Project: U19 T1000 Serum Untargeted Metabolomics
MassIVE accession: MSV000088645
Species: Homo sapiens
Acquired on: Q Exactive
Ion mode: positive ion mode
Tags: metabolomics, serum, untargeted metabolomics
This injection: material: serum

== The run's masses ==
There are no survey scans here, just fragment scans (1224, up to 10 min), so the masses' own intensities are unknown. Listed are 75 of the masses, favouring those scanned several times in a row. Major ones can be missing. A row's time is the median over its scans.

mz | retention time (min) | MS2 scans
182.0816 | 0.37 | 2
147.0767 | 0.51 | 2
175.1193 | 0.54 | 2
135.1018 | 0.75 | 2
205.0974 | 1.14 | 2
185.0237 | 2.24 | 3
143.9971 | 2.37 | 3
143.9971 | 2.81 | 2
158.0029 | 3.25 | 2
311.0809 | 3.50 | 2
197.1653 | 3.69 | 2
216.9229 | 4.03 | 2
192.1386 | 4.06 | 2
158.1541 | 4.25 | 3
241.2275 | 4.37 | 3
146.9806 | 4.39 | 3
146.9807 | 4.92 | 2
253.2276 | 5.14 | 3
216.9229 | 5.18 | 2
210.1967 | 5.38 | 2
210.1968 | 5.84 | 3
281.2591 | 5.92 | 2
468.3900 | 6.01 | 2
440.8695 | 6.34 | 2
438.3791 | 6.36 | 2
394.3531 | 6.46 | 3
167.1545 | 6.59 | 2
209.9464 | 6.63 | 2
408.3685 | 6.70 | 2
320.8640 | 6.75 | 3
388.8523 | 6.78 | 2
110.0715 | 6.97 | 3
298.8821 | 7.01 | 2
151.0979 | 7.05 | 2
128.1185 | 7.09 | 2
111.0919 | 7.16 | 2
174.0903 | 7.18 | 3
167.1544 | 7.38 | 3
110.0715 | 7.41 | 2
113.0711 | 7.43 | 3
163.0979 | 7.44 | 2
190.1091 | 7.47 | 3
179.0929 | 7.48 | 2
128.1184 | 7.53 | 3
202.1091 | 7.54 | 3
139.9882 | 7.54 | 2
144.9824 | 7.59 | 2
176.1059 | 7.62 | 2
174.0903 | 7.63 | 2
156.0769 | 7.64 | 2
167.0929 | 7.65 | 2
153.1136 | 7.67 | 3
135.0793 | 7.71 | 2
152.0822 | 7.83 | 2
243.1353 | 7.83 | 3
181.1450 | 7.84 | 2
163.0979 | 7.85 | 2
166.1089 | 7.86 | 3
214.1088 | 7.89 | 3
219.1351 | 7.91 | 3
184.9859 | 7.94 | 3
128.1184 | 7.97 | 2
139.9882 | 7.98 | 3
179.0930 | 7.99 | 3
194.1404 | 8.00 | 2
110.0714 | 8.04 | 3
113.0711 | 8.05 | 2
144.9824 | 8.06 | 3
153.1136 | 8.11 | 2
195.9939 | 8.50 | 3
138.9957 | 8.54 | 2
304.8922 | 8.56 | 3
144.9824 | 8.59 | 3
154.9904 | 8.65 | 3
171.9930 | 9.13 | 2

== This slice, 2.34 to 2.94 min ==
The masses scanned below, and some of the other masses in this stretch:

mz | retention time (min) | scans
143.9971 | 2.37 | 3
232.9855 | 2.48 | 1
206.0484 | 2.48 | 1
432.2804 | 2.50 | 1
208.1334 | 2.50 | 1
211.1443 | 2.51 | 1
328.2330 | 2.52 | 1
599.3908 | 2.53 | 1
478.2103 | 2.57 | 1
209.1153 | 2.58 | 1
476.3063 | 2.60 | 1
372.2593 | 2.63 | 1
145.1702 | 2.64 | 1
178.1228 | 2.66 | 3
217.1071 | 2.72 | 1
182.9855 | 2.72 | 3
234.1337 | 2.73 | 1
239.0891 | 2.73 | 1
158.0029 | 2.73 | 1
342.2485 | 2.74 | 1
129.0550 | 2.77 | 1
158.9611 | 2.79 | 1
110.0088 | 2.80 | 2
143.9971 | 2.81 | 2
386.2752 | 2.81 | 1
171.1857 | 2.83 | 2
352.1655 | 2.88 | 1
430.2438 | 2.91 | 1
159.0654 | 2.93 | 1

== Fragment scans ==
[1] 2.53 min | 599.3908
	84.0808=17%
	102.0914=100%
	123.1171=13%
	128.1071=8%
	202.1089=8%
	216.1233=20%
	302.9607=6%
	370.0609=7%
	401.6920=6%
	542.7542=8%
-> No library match. Formula: undetermined. By mass alone: 128.1071 C7H14NO+, 123.1171 C9H15+, 102.0914 C5H12NO+, 84.0808 C5H10N+. Commonly read as 84.0808 (lysine or pipecolate immonium), though other structures fit.

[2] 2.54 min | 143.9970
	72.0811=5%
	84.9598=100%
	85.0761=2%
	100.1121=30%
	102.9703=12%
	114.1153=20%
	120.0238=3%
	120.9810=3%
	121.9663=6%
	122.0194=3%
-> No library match. Formula: undetermined.

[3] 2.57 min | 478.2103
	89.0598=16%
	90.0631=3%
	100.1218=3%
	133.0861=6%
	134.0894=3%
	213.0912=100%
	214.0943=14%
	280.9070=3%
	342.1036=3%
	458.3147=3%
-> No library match. Formula: undetermined. By mass alone: 133.0861 C6H13O3+, 89.0598 C4H9O2+. Commonly read as 89.0598 (polyethylene glycol unit), though other structures fit.

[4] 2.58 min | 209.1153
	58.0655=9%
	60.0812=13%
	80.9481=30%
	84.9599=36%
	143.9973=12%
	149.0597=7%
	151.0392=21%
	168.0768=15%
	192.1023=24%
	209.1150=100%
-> Best ion formula, uncertain: C10H18NaO3+. The call may need more than this one scan. Some main peaks are unassigned, so the spectrum may be mixed.

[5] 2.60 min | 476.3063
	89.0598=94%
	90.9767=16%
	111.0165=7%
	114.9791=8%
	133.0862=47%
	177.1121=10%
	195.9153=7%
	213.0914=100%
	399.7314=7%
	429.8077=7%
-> [M+NH4]+ of C20H42O11, probably decaethylene glycol, OCCOCCOCCOCCOCCOCCOCCOCCOCCOCCO.
Possible structures for C20H42O11 [M+NH4]+ (probability): decaethylene glycol, OCCOCCOCCOCCOCCOCCOCCOCCOCCOCCO: 0.78; other: 0.22
Peak formulas, by exact mass: 89.0598 = C4H9O2+ (*CCOCCO); 133.0862 = C6H13O3+ (*CCOCCOCCO); 177.1121 = C8H17O4+ (*CCOCCOCCOCCO); 213.0914 = C14H13O2+

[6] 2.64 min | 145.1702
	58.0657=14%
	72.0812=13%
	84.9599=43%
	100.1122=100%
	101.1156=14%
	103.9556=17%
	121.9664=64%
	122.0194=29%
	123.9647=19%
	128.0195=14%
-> C8H21N2+; most likely C8H20N2 as [M+H]+. No structure assigned. Some main peaks are unassigned, so the spectrum may be mixed.

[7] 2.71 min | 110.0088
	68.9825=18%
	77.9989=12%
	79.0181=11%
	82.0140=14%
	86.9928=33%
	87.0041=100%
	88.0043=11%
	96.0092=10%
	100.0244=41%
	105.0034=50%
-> Reads as magnesium adduct ion (MgC3H4NO2+).

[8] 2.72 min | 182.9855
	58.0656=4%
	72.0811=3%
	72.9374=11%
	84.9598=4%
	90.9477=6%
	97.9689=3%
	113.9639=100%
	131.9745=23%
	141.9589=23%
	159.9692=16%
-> Reads as inorganic or metal-containing ion.

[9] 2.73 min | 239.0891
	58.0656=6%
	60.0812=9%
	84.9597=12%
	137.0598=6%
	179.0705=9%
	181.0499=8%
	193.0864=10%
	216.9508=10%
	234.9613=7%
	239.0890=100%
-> Composition C10H16NaO5+; not identified further. Another ion of the same compound would help confirm this.

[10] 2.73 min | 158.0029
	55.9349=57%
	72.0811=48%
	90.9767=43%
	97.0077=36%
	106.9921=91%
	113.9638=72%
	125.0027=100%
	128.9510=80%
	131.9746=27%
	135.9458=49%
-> Reads as inorganic or metal-containing ion. This scan alone may not settle the call.

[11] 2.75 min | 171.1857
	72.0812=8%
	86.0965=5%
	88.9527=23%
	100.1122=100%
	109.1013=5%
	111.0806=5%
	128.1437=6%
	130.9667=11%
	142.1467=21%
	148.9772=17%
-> C10H23N2+; most likely C10H22N2 as [M+H]+. No structure assigned.
Peak formulas, by exact mass: 72.0812 = C4H10N+ loss of C6H13N; 86.0965 = C5H12N+ loss of C5H11N; 100.1122 = C6H14N+ loss of C4H9N; 128.1437 = C8H18N+ loss of C2H5N

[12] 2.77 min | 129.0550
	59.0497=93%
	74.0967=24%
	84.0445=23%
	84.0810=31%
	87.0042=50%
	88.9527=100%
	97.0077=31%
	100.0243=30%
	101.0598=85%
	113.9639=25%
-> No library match. Formula: undetermined. Precursor loses CO to 101.0598. By mass alone: 101.0598 C5H9O2+, 84.0445 C4H6NO+, 59.0497 C3H7O+. Commonly read as 84.0445 (glutamate or glutamine fragment), though other structures fit.

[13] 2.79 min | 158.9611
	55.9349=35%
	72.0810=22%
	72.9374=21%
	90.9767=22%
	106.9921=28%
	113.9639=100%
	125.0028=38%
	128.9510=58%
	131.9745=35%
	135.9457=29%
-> Reads as inorganic or metal-containing ion.

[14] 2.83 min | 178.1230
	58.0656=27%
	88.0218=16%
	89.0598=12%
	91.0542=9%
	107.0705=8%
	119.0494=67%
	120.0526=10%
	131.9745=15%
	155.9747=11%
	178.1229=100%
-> Composition C11H16NO+; not identified further. This scan alone may not settle the call.

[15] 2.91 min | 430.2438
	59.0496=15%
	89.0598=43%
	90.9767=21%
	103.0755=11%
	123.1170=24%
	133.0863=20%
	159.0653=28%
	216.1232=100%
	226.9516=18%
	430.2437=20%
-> [M+H]+ of C21H35NO8; best candidate, uncertain: COC(=O)CCC(=O)OCCN1C(C)(C)CC(OC(=O)CCC(=O)OC)CC1(C)C.
Possible structures for C21H35NO8 [M+H]+ (probability): COC(=O)CCC(=O)OCCN1C(C)(C)CC(OC(=O)CCC(=O)OC)CC1(C)C: 0.66; other: 0.34
Peak formulas, by exact mass: 59.0496 = C3H7O+; 89.0598 = C4H9O2+; 103.0755 = C5H11O2+; 123.1170 = C9H15+; 133.0863 = C6H13O3+; 159.0653 = C7H11O4+; 216.1232 = C10H18NO4+; 430.2437 = precursor

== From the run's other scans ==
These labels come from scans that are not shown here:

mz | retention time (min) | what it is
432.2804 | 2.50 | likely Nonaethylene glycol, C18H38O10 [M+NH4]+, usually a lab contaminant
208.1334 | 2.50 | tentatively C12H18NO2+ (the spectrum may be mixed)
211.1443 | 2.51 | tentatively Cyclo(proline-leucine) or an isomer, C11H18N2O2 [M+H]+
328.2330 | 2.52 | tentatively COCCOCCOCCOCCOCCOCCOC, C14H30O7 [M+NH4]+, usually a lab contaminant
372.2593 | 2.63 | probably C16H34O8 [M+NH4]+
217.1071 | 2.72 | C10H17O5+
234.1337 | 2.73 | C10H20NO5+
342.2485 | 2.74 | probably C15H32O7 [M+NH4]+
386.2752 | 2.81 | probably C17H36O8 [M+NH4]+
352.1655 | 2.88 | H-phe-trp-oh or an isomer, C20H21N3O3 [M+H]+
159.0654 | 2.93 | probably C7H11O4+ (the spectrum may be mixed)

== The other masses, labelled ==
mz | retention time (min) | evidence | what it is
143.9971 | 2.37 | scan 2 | unknown
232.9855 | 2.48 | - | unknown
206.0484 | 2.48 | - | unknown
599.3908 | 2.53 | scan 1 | unknown
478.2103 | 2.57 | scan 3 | unknown
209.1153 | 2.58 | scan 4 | tentatively C10H18NaO3+ (the spectrum may be mixed)
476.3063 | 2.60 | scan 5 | likely decaethylene glycol, C20H42O11 [M+NH4]+, usually a lab contaminant
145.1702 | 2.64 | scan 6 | probably C8H20N2 [M+H]+ (the spectrum may be mixed)
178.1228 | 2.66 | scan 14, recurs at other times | probably C11H16NO+ (perhaps background, or a peak's tail)
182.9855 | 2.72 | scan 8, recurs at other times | probably an inorganic or metal-containing ion (perhaps background, or a peak's tail)
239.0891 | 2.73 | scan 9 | probably C10H16NaO5+
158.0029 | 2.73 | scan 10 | probably an inorganic or metal-containing ion
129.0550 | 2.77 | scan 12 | unknown
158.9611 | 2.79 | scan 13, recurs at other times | probably an inorganic or metal-containing ion (perhaps background, or a peak's tail)
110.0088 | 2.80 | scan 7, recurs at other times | probably a magnesium adduct ion (perhaps background, or a peak's tail)
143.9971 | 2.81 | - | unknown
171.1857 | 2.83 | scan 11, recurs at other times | probably C10H22N2 [M+H]+ (perhaps background, or a peak's tail)
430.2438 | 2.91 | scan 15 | tentatively COC(=O)CCC(=O)OCCN1C(C)(C)CC(OC(=O)CCC(=O)OC)CC1(C)C, C21H35NO8 [M+H]+, usually a lab contaminant